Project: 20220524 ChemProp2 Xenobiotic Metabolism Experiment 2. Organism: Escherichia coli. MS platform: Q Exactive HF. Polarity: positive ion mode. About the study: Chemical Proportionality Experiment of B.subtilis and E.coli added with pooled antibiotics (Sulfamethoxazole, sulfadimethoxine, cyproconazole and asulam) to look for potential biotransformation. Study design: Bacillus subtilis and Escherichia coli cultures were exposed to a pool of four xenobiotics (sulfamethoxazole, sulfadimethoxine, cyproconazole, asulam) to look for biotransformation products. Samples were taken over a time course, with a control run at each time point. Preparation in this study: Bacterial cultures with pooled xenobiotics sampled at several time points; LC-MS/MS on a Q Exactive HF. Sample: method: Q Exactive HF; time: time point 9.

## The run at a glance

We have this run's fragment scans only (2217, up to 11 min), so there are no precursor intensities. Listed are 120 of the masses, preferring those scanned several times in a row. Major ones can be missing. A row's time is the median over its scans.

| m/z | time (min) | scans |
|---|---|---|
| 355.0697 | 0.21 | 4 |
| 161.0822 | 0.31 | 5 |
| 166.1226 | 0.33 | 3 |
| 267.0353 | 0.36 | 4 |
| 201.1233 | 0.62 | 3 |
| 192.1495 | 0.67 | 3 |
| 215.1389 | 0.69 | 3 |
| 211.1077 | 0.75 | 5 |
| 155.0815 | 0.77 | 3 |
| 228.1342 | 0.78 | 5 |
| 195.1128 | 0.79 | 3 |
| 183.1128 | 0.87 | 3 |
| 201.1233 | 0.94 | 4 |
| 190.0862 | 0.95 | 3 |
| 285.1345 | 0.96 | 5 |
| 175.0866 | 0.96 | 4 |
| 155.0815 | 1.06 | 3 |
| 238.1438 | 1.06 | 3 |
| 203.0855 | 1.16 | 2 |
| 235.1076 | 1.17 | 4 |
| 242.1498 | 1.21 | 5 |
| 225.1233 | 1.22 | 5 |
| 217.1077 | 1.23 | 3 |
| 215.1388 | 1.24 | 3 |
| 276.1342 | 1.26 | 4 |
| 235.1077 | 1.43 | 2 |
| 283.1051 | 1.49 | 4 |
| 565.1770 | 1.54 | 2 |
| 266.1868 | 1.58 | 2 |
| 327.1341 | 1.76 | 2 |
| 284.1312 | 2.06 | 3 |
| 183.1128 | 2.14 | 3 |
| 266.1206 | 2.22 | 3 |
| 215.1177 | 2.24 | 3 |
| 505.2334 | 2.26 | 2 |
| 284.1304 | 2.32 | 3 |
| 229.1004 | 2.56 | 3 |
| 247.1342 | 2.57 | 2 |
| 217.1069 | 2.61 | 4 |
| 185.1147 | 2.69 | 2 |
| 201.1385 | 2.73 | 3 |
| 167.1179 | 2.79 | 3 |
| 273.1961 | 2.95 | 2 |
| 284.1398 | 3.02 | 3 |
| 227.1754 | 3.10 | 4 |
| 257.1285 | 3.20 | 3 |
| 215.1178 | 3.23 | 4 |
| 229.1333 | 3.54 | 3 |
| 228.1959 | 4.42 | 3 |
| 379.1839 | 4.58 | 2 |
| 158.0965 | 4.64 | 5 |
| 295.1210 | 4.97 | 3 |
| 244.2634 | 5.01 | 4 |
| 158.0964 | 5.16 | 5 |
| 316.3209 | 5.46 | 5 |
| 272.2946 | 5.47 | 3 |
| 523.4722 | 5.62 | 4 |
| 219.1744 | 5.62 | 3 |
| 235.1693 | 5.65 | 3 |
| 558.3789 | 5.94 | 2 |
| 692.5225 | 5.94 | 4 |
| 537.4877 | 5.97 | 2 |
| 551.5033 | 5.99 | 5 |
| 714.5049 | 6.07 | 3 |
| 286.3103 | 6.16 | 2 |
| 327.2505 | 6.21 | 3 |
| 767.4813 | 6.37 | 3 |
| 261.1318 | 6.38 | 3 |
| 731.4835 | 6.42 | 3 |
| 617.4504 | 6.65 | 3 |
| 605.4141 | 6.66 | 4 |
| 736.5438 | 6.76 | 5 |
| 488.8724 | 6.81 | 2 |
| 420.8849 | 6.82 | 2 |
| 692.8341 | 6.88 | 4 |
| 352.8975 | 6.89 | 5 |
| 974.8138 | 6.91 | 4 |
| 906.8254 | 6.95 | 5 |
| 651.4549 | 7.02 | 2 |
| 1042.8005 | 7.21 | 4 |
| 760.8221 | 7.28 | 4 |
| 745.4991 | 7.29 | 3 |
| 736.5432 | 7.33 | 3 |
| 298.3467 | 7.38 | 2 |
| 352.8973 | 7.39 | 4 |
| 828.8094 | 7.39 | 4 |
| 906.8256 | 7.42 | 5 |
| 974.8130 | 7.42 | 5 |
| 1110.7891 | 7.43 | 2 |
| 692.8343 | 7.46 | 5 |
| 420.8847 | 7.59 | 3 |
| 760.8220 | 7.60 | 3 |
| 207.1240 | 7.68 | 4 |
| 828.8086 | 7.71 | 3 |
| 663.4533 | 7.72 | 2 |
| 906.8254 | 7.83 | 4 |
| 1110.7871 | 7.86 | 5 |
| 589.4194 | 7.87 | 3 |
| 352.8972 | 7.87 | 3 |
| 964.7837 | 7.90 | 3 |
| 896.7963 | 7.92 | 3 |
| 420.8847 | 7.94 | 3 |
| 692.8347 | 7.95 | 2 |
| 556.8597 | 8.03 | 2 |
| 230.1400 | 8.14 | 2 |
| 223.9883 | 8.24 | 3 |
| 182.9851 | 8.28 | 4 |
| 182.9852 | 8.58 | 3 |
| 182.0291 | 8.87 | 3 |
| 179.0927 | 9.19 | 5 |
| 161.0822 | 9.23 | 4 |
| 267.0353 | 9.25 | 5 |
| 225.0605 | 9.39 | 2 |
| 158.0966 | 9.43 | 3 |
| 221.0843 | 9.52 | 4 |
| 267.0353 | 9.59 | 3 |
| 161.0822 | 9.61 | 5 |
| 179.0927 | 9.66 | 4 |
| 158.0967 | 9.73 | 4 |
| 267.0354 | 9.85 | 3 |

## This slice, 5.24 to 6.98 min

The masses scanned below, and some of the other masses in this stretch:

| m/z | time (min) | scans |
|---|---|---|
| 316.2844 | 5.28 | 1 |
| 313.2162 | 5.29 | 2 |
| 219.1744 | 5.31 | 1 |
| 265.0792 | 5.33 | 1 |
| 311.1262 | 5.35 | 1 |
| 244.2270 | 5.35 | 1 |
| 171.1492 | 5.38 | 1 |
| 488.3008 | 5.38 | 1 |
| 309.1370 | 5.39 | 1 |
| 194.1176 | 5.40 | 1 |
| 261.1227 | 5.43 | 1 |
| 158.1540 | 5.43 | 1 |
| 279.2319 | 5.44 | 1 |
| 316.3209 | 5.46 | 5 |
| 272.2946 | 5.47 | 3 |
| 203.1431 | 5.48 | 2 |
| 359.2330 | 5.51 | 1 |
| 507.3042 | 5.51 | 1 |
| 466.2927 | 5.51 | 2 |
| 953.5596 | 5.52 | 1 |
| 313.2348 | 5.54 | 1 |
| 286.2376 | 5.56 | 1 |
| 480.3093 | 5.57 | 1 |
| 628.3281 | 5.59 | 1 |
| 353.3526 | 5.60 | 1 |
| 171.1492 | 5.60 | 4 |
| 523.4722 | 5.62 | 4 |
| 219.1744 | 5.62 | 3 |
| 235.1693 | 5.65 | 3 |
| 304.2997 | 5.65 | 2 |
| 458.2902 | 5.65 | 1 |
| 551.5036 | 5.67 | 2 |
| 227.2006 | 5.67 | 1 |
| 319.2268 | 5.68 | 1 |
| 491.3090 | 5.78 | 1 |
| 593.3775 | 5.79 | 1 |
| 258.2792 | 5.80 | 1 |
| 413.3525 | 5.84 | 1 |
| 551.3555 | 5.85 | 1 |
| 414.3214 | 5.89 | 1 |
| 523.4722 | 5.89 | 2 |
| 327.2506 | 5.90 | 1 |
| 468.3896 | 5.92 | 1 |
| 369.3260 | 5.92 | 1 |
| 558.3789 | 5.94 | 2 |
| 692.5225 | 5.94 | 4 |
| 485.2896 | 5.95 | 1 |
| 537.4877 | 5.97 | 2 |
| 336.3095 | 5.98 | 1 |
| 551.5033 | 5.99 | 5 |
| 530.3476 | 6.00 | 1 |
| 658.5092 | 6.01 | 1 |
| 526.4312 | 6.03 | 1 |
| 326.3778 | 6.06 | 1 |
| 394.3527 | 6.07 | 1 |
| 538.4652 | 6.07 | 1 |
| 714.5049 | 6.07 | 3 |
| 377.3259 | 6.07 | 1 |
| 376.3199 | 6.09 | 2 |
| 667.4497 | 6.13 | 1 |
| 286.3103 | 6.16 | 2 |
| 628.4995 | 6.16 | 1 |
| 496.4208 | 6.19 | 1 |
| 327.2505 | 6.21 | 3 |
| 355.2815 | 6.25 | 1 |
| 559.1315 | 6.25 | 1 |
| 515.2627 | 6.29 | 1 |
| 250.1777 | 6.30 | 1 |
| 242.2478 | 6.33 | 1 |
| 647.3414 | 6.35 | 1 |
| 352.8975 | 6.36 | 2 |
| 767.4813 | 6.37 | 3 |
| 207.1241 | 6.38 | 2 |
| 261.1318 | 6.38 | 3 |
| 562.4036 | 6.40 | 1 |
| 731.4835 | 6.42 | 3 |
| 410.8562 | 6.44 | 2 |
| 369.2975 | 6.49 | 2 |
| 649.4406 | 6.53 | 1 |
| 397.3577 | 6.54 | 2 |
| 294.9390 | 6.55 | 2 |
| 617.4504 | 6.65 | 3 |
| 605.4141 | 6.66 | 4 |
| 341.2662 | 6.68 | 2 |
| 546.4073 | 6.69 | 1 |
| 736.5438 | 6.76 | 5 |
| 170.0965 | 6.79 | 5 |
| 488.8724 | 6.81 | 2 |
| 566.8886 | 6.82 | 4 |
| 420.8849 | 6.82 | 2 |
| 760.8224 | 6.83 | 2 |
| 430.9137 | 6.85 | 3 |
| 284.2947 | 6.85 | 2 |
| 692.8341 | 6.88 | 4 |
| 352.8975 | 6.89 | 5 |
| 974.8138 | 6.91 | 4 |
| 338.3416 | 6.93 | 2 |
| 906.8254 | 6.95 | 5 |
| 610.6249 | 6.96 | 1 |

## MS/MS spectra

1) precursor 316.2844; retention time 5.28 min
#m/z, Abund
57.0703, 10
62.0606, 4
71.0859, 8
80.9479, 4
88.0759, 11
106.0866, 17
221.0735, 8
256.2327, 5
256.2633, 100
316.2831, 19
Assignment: Ion formula C18H38NO3+; adduct and structure open.
Assigned peaks:
316.2831 C18H38NO3+ (precursor)
256.2633 C16H34NO+ (C2H4O2 lost)
106.0866 C4H12NO2+
88.0759 C4H10NO+
71.0859 C5H11+
57.0703 C4H9+

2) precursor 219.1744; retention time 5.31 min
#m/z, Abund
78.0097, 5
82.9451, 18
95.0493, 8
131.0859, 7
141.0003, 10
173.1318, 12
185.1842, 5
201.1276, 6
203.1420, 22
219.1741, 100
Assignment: Ion formula C15H23O+; adduct and structure open. This scan alone may not settle the call.

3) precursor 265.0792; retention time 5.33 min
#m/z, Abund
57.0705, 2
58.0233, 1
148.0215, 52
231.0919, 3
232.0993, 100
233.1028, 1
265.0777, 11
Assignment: C16H13N2S+; most likely C16H12N2S as [M+H]+. No structure assigned.
Assigned peaks:
265.0777 C16H13N2S+ (precursor)
232.0993 C16H12N2+•
148.0215 C8H6NS+ (C8H7N lost)
Possible structures for C16H12N2S [M+H]+ (probability):
2-(1H-indol-2-ylsulfanyl)-1H-indole, c1ccc2[nH]c(Sc3cc4ccccc4[nH]3)cc2c1 (0.18)
3-(1H-indol-3-ylsulfanyl)-1H-indole, c1ccc2c(Sc3c[nH]c4ccccc34)c[nH]c2c1 (0.07)
5-(1H-indol-5-ylsulfanyl)-1H-indole, c1cc2cc(Sc3ccc4[nH]ccc4c3)ccc2[nH]1 (0.04)
c1ccc2c(c1)NC1c3[nH]c4ccccc4c3SC21 (0.04)
4-(1H-indol-4-ylsulfanyl)-1H-indole, c1cc(Sc2cccc3[nH]ccc23)c2cc[nH]c2c1 (0.03)
none of these (0.64)

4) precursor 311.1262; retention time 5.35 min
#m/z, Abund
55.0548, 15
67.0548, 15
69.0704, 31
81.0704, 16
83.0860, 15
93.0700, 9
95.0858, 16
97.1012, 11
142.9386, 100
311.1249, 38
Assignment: Small ions: 97.1012 C7H13+, 95.0858 C7H11+, 93.0700 C7H9+, 83.0860 C6H11+, 81.0704 C6H9+, 69.0704 C5H9+, 67.0548 C5H7+.

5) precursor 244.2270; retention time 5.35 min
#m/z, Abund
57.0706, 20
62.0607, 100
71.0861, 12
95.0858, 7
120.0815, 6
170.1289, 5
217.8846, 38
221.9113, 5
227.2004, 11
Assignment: Fragments are those of a N-acylethanolamine. Mass fits NAE 12:0, C14H29NO2, as [M+H]+. Branching and the place of the chain on the backbone are not determined.
Assigned peaks:
227.2004 C14H27O2+ (NH3 lost)
95.0858 C7H11+
71.0861 C5H11+ (C9H19NO2 lost)
62.0607 C2H8NO+ (C12H22O lost)
57.0706 C4H9+ (C10H21NO2 lost)

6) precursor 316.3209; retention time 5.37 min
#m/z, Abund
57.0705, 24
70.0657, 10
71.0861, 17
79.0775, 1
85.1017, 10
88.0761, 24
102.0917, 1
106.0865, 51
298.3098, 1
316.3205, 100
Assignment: Ion formula C19H42NO2+; adduct and structure open.
Assigned peaks:
316.3205 C19H42NO2+ (precursor)
85.1017 C6H13+
71.0861 C5H11+
57.0705 C4H9+

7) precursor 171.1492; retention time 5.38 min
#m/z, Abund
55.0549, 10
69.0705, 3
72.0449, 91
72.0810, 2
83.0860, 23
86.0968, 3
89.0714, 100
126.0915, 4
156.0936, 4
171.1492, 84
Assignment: C9H19N2O+; most likely C9H18N2O as [M+H]+. No structure assigned.
Assigned peaks:
171.1492 C9H19N2O+ (precursor)
89.0714 C3H9N2O+ (C6H10 lost)
83.0860 C6H11+ (C3H8N2O lost)
72.0449 C3H6NO+ (C6H13N lost)
55.0549 C4H7+ (C5H12N2O lost)
Possible structures for C9H18N2O [M+H]+ (probability):
3-Cyclohexyl-1,1-dimethylurea, CN(C)C(=O)NC1CCCCC1 (0.38)
none of these (0.62)

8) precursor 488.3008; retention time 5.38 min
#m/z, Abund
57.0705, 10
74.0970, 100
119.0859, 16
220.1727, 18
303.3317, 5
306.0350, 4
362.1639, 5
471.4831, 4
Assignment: Best ion formula, uncertain: C28H42NO6+. This scan alone may not settle the call.
Assigned peaks:
119.0859 C9H11+
74.0970 C4H12N+
57.0705 C4H9+

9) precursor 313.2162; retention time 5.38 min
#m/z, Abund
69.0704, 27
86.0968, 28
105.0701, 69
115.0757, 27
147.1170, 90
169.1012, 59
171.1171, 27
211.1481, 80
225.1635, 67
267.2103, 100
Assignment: Losses from the precursor: CH2O2 to 267.2103. Small ions: 171.1171 C13H15+, 169.1012 C13H13+, 147.1170 C11H15+, 115.0757 C6H11O2+, 105.0701 C8H9+, 86.0968 C5H12N+, 69.0704 C5H9+.

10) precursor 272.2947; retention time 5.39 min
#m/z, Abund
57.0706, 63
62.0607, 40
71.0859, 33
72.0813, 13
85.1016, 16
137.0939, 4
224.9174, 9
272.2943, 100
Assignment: C17H38NO+; most likely C17H37NO as [M+H]+. No structure assigned.
Assigned peaks:
272.2943 C17H38NO+ (precursor)
85.1016 C6H13+ (C11H25NO lost)
72.0813 C4H10N+
71.0859 C5H11+
62.0607 C2H8NO+
57.0706 C4H9+
Possible structures for C17H37NO [M+H]+ (probability):
CCCCCCCCCCCCCC(C)NCCO (in silico) (0.12)
2-pentadecoxyethanamine, CCCCCCCCCCCCCCCOCCN (0.10)
none of these (0.78)

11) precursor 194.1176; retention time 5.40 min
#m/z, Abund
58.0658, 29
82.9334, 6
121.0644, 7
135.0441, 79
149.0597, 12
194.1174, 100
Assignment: C11H16NO2+; most likely C11H15NO2 as [M+H]+. No structure assigned.
Assigned peaks:
194.1174 C11H16NO2+ (precursor)
149.0597 C9H9O2+ (C2H7N lost)
135.0441 C8H7O2+ (C3H9N lost)
121.0644 C8H9O+ (C3H7NO lost)
58.0658 C3H8N+ (C8H8O2 lost)
Possible structures for C11H15NO2 [M+H]+ (probability):
1,3-Benzodioxolylbutanamine, CCC(N)Cc1ccc2c(c1)OCO2 (0.10)
CNC(C)Cc1cccc(C(=O)O)c1 (in silico) (0.07)
3-[[ethyl(methyl)amino]methyl]benzoic acid, CCN(C)Cc1cccc(C(=O)O)c1 (0.03)
none of these (0.80)

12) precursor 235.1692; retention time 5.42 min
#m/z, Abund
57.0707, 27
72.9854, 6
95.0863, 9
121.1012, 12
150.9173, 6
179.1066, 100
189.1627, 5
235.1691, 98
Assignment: [M+H]+ of C15H22O2, probably 3,5-Ditert-butyl-4-hydroxybenzaldehyde, CC(C)(C)c1cc(C=O)cc(C(C)(C)C)c1O.
Assigned peaks:
235.1691 C15H23O2+ (precursor)
179.1066 C11H15O2+ (C4H8 lost)
121.1012 C9H13+ (C6H10O2 lost)
95.0863 C7H11+ (C8H12O2 lost)
57.0707 C4H9+ (C11H14O2 lost)
Possible structures for C15H22O2 [M+H]+ (probability):
3,5-Ditert-butyl-4-hydroxybenzaldehyde, CC(C)(C)c1cc(C=O)cc(C(C)(C)C)c1O (0.86)
3,5-Di-tert-butylsalicylaldehyde, CC(C)(C)c1cc(C=O)c(O)c(C(C)(C)C)c1 (0.06)
none of these (0.08)

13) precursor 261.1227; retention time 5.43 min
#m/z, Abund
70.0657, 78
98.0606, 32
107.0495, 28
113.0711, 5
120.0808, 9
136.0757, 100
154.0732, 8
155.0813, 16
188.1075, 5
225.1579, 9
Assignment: Neutral formula C14H16N2O3 ([M+H]+); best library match cyclo(tyrosyl-prolyl), SMILES O=C1C(Cc2ccc(O)cc2)N=C(O)C2CCCN12.
Assigned peaks:
188.1075 C12H14NO+ (C2H3NO2 lost)
155.0813 C7H11N2O2+ (C7H6O lost)
136.0757 C8H10NO+ tyrosine immonium
113.0711 C5H9N2O+ (C9H8O2 lost)
107.0495 C7H7O+ hydroxybenzyl
98.0606 C5H8NO+ (C9H9NO2 lost)
70.0657 C4H8N+ pyrrolinium (proline/pyrrolidine immonium)

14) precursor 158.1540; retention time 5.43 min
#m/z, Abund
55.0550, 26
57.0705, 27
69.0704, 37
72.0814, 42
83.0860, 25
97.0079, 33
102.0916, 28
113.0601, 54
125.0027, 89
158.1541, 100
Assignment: C9H20NO+; most likely C9H19NO as [M+H]+. No structure assigned.
Assigned peaks:
158.1541 C9H20NO+ (precursor)
102.0916 C5H12NO+ (C4H8 lost)
83.0860 C6H11+ (C3H9NO lost)
72.0814 C4H10N+ (C5H10O lost)
69.0704 C5H9+ (C4H11NO lost)
57.0705 C4H9+ (C5H11NO lost)
55.0550 C4H7+ (C5H13NO lost)
Possible structures for C9H19NO [M+H]+ (probability):
1-Hydroxy-2,2,6,6-tetramethylpiperidine, CC1(C)CCCC(C)(C)N1O (0.35)
1-nitrosononane, CCCCCCCCCN=O (in silico) (0.05)
7-methyl-1-nitrosooctane, CC(C)CCCCCCN=O (0.04)
none of these (0.56)

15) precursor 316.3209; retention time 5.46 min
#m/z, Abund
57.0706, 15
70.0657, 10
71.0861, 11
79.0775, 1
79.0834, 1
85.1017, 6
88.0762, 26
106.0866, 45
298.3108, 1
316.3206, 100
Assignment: Ion formula C19H42NO2+; adduct and structure open.
Assigned peaks:
316.3206 C19H42NO2+ (precursor)
85.1017 C6H13+
71.0861 C5H11+
57.0706 C4H9+

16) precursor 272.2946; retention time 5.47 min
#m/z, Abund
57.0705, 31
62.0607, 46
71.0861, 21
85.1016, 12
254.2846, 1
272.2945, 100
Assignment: C17H38NO+; most likely C17H37NO as [M+H]+. No structure assigned.
Assigned peaks:
272.2945 C17H38NO+ (precursor)
85.1016 C6H13+ (C11H25NO lost)
71.0861 C5H11+
62.0607 C2H8NO+
57.0705 C4H9+
Possible structures for C17H37NO [M+H]+ (probability):
CCCCCCCCCCCCCC(C)NCCO (in silico) (0.12)
2-pentadecoxyethanamine, CCCCCCCCCCCCCCCOCCN (0.10)
none of these (0.78)

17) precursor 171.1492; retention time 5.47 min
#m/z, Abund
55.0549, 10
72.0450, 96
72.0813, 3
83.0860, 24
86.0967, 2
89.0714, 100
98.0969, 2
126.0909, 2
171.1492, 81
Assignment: C9H19N2O+; most likely C9H18N2O as [M+H]+. No structure assigned.
Assigned peaks:
171.1492 C9H19N2O+ (precursor)
89.0714 C3H9N2O+ (C6H10 lost)
83.0860 C6H11+ (C3H8N2O lost)
72.0450 C3H6NO+ (C6H13N lost)
55.0549 C4H7+ (C5H12N2O lost)
Possible structures for C9H18N2O [M+H]+ (probability):
3-Cyclohexyl-1,1-dimethylurea, CN(C)C(=O)NC1CCCCC1 (0.28)
none of these (0.72)

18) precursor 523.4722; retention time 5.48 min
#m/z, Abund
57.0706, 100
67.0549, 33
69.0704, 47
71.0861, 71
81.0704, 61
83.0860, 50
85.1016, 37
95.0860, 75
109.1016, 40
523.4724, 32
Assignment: C33H63O4+; most likely C33H64O5 as [M+H-H2O]+. No structure assigned.
Assigned peaks:
523.4724 C33H63O4+ (precursor)
109.1016 C8H13+
95.0860 C7H11+
85.1016 C6H13+
83.0860 C6H11+
81.0704 C6H9+
71.0861 C5H11+
69.0704 C5H9+
67.0549 C5H7+
57.0706 C4H9+

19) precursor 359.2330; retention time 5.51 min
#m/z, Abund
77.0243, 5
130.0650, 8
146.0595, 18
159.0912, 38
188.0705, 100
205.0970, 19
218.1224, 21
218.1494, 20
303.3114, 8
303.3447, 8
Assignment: [M+H]+ of C21H30N2O3; best candidate, uncertain: C10:0 N-Acyl Tryptophan, CCCCCCCCCC(=O)NC(Cc1c[nH]c2ccccc12)C(=O)O. Likely class: Carboxylic acids and derivatives.
Assigned peaks:
205.0970 C11H13N2O2+ (C10H18O lost)
188.0705 C11H10NO2+ (C10H21NO lost)
159.0912 C10H11N2+
146.0595 C9H8NO+
130.0650 C9H8N+
77.0243 C2H5O3+
Possible structures for C21H30N2O3 [M+H]+ (probability):
C10:0 N-Acyl Tryptophan, CCCCCCCCCC(=O)NC(Cc1c[nH]c2ccccc12)C(=O)O (0.56)
none of these (0.44)

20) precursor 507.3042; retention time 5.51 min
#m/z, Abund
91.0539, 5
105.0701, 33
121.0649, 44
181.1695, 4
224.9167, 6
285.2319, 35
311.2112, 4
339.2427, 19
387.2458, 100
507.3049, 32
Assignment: Small ions: 121.0649 C8H9O+, 105.0701 C8H9+. Tentative formulas, best first: C31H43N2O2S+ 0.13.

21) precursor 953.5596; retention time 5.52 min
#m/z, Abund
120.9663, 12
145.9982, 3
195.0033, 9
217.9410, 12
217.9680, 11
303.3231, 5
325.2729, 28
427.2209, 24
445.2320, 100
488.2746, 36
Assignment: Ion formula C44H88N2NaO14P2+; adduct and structure open.
Assigned peaks:
488.2746 C22H44NNaO7P+

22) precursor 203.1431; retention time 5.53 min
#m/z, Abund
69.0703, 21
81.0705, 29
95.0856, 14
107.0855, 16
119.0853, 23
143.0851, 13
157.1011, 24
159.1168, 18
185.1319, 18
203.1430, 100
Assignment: Ion formula C14H19O+; adduct and structure open.
Assigned peaks:
203.1430 C14H19O+ (precursor)
185.1319 C14H17+ (H2O lost)
159.1168 C12H15+ (C2H4O lost)
157.1011 C12H13+ (C2H6O lost)
143.0851 C11H11+ (C3H8O lost)
119.0853 C9H11+ (C5H8O lost)
107.0855 C8H11+ (C6H8O lost)
95.0856 C7H11+ (C7H8O lost)
81.0705 C6H9+ (C8H10O lost)
69.0703 C5H9+ (C9H10O lost)

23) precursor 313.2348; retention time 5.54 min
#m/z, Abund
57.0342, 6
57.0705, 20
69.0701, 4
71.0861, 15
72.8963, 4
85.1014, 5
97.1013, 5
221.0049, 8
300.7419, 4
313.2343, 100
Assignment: [M+Na]+ of C16H34O4; a weak lead is 2-[2-(2-decoxyethoxy)ethoxy]ethanol, CCCCCCCCCCOCCOCCOCCO or something close to it. Another ion of the same compound would help confirm this.
Assigned peaks:
313.2343 C16H34NaO4+ (precursor)
97.1013 C7H13+
85.1014 C6H13+
71.0861 C5H11+
69.0701 C5H9+
57.0705 C4H9+
57.0342 C3H5O+

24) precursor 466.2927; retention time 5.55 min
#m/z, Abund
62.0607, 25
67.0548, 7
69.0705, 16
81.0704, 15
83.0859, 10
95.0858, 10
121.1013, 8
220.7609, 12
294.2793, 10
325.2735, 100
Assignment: LPE 17:1, C22H44NO7P, [M+H]+; lysophosphatidylethanolamine by its class-specific fragments.
Assigned peaks:
325.2735 C20H37O3+ (C2H8NO4P lost)
294.2793 C19H36NO+ (C3H9O6P lost)
121.1013 C9H13+
95.0858 C7H11+
83.0859 C6H11+
81.0704 C6H9+
69.0705 C5H9+
67.0548 C5H7+
62.0607 C2H8NO+

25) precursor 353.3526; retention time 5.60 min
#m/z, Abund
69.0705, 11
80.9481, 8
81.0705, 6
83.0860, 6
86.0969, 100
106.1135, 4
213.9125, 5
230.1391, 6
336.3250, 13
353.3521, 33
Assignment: C22H45N2O+; most likely C22H44N2O as [M+H]+. No structure assigned.
Assigned peaks:
353.3521 C22H45N2O+ (precursor)
86.0969 C5H12N+
83.0860 C6H11+
81.0705 C6H9+
69.0705 C5H9+

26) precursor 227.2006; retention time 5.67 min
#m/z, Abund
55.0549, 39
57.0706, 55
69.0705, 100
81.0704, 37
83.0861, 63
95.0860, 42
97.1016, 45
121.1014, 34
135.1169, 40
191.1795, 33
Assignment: Ion formula C14H27O2+; adduct and structure open.
Assigned peaks:
191.1795 C14H23+ (2 H2O lost)
121.1014 C9H13+
97.1016 C7H13+ (C7H14O2 lost)
95.0860 C7H11+ (C7H16O2 lost)
83.0861 C6H11+ (C8H16O2 lost)
81.0704 C6H9+ (C8H18O2 lost)
69.0705 C5H9+ (C9H18O2 lost)
57.0706 C4H9+ (C10H18O2 lost)
55.0549 C4H7+ (C10H20O2 lost)

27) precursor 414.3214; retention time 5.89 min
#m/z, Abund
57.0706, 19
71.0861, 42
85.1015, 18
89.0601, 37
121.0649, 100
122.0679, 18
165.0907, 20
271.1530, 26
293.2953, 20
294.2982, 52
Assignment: [M+NH4]+ of C23H40O5; a weak lead is nonoxynol 4, CCCCCCCCCc1ccc(OCCOCCOCCOCCO)cc1 or something close to it.
Assigned peaks:
165.0907 C10H13O2+
121.0649 C8H9O+
85.1015 C6H13+
71.0861 C5H11+
57.0706 C4H9+

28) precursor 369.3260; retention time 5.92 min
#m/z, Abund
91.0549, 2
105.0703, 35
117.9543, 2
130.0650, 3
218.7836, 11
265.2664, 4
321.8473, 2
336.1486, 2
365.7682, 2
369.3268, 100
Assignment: Small ions: 130.0650 C9H8N+, 105.0703 C8H9+.

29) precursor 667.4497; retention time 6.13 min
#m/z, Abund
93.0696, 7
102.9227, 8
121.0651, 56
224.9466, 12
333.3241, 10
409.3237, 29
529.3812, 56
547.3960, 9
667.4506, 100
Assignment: Small ions: 121.0651 C8H9O+, 93.0696 C7H9+.

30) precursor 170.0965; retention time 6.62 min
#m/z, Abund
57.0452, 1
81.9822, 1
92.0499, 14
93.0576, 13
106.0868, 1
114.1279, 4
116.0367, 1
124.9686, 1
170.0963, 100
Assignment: Best ion formula, uncertain: C12H12N+. This spectrum alone may not be enough to confirm it.
Assigned peaks:
170.0963 C12H12N+ (precursor)
93.0576 C6H7N+•
92.0499 C6H6N+ (C6H6 lost)

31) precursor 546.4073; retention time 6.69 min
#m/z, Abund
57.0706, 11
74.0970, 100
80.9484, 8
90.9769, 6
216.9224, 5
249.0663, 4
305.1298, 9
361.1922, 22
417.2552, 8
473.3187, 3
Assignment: Small ions: 74.0970 C4H12N+. Tentative formulas, best first: C33H57NO3P+ 0.10.

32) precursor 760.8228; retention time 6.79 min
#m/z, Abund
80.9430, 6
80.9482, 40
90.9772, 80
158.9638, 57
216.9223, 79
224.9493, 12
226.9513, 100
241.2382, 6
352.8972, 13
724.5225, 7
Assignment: Probably not a sample metabolite as such: salt cluster ion, C10H10O20ClNa12+.

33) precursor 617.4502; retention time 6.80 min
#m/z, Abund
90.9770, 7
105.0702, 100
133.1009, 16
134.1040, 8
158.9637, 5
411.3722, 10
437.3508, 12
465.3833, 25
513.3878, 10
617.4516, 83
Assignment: Small ions: 133.1009 C10H13+, 105.0702 C8H9+.

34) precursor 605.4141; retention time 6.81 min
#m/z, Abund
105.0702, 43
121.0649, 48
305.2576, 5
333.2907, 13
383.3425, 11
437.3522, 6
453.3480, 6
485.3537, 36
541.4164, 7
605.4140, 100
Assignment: Small ions: 121.0649 C8H9O+, 105.0702 C8H9+.

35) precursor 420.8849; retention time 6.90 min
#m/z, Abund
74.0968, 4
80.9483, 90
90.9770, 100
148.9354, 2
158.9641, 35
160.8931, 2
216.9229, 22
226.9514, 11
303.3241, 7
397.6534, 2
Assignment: Reads as inorganic or metal-containing ion.

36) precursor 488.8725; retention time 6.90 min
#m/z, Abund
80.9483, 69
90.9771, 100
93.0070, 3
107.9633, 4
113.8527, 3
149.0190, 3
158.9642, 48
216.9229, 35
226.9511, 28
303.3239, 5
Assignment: Reads as inorganic or metal-containing ion.

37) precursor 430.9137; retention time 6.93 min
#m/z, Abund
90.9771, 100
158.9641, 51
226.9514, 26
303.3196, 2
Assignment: Reads as salt cluster ion.

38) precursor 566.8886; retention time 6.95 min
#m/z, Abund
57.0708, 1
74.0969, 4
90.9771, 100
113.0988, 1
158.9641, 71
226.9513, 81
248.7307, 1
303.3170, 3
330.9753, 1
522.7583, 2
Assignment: Reads as salt cluster ion.

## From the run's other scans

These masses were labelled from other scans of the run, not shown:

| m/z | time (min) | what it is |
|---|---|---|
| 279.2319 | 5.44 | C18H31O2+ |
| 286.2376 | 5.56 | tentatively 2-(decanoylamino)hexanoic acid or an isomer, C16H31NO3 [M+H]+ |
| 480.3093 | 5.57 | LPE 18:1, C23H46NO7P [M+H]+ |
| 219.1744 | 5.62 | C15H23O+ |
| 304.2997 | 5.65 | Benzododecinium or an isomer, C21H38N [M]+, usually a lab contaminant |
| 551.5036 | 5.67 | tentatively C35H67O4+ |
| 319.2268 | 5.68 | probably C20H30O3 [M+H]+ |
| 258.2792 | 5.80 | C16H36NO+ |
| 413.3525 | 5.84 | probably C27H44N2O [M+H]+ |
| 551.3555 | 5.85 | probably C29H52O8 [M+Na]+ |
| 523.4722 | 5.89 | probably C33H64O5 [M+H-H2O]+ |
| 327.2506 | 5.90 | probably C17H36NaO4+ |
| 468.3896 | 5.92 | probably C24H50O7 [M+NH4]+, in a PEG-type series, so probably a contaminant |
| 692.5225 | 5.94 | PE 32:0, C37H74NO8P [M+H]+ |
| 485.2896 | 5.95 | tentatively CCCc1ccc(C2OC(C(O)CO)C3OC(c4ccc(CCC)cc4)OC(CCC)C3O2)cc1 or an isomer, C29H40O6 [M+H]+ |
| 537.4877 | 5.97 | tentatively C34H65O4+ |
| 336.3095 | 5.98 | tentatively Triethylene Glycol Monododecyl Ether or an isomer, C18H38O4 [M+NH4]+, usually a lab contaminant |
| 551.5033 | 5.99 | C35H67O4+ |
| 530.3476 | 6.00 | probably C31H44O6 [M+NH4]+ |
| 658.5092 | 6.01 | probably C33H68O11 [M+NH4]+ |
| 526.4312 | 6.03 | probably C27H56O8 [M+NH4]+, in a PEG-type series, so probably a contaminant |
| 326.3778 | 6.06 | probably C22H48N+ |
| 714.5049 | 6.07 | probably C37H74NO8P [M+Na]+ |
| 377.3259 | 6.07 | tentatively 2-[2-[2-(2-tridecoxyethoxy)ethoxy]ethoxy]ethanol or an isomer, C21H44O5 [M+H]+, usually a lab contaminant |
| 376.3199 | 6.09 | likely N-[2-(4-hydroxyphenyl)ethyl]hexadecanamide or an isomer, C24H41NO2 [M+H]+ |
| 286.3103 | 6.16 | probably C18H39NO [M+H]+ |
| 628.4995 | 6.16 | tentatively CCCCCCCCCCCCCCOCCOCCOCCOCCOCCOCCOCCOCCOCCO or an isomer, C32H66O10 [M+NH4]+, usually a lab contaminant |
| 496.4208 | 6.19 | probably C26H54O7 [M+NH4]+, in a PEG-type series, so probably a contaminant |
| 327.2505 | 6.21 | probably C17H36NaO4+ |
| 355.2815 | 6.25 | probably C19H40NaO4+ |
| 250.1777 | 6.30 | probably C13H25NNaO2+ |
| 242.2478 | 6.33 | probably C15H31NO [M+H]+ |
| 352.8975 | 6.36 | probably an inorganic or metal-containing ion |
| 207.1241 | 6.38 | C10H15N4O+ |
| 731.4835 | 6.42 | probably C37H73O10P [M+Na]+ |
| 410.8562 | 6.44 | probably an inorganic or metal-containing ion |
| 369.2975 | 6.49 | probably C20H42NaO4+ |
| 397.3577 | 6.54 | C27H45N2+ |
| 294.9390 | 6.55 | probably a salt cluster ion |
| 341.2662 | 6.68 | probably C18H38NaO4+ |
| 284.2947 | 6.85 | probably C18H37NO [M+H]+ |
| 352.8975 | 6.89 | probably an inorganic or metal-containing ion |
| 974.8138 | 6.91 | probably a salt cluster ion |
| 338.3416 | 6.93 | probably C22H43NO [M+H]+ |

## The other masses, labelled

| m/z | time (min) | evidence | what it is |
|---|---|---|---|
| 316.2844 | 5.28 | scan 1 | C18H38NO3+ |
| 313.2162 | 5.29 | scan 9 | unlabelled |
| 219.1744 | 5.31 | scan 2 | probably C15H23O+ |
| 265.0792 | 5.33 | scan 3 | probably C16H12N2S [M+H]+ |
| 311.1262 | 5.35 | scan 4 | unlabelled |
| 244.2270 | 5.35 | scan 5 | NAE 12:0, C14H29NO2 [M+H]+ |
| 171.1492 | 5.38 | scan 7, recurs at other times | probably C9H18N2O [M+H]+ (perhaps background, or a peak's tail) |
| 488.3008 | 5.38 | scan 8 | tentatively C28H42NO6+ |
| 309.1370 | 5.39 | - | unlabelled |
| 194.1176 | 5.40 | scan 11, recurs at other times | probably C11H15NO2 [M+H]+ (perhaps background, or a peak's tail) |
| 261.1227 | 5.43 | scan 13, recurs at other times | putatively cyclo(tyrosyl-prolyl), C14H16N2O3 [M+H]+ (perhaps background, or a peak's tail) |
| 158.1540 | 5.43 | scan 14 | probably C9H19NO [M+H]+ |
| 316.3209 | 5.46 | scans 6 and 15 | C19H42NO2+ |
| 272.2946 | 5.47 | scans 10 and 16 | probably C17H37NO [M+H]+ |
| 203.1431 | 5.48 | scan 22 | C14H19O+ |
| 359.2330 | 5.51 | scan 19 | tentatively C10:0 N-Acyl Tryptophan, C21H30N2O3 [M+H]+ |
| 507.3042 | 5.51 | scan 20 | unlabelled |
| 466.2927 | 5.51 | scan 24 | LPE 17:1, C22H44NO7P [M+H]+ |
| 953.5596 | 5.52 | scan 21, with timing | probably [2M+Na]+ of the molecule that gives 466.2927 (LPE 17:1) |
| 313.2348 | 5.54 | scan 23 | tentatively 2-[2-(2-decoxyethoxy)ethoxy]ethanol or an isomer, C16H34O4 [M+Na]+, usually a lab contaminant |
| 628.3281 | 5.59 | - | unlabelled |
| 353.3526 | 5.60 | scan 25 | probably C22H44N2O [M+H]+ |
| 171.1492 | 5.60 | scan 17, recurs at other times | probably C9H18N2O [M+H]+ (perhaps background, or a peak's tail) |
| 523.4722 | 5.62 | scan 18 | probably C33H64O5 [M+H-H2O]+ |
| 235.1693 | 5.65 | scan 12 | likely 3,5-Ditert-butyl-4-hydroxybenzaldehyde, C15H22O2 [M+H]+, usually a lab contaminant |
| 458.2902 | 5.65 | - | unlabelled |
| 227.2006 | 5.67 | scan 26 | C14H27O2+ |
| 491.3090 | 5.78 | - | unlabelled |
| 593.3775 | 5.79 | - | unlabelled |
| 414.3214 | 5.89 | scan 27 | tentatively nonoxynol 4 or an isomer, C23H40O5 [M+NH4]+, usually a lab contaminant |
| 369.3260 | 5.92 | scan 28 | unlabelled |
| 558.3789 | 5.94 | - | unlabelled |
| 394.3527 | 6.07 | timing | probably [M+NH4]+ of the molecule that gives 377.3259 (C21H44O5), usually a lab contaminant |
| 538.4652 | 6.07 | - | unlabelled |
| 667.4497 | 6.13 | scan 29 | unlabelled |
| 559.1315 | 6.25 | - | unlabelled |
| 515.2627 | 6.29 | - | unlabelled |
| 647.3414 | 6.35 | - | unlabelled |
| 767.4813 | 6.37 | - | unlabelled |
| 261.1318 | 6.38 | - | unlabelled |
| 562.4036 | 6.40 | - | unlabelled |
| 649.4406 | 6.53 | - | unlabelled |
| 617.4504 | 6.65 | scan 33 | unlabelled |
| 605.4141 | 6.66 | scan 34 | unlabelled |
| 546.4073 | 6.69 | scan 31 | unlabelled |
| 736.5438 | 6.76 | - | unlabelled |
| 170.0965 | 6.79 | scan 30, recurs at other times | tentatively C12H12N+ (perhaps background, or a peak's tail) |
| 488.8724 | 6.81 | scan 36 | probably an inorganic or metal-containing ion |
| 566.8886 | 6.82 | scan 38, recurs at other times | probably a salt cluster ion (perhaps background, or a peak's tail) |
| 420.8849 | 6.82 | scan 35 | probably an inorganic or metal-containing ion |
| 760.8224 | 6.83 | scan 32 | probably a salt cluster ion |
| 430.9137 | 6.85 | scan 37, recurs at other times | probably a salt cluster ion (perhaps background, or a peak's tail) |
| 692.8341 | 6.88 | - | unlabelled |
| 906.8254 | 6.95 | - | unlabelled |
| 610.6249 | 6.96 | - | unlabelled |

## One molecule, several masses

- At 5.51 min, 2 masses probably come from one molecule, LPE 17:1 (C22H44NO7P): 466.2927 [M+H]+ and 953.5596 [2M+Na]+.
- At 6.07 min, 2 masses probably come from one molecule, tentatively 2-[2-[2-(2-tridecoxyethoxy)ethoxy]ethoxy]ethanol or an isomer (C21H44O5), usually a lab contaminant: 377.3259 [M+H]+ and 394.3527 [M+NH4]+.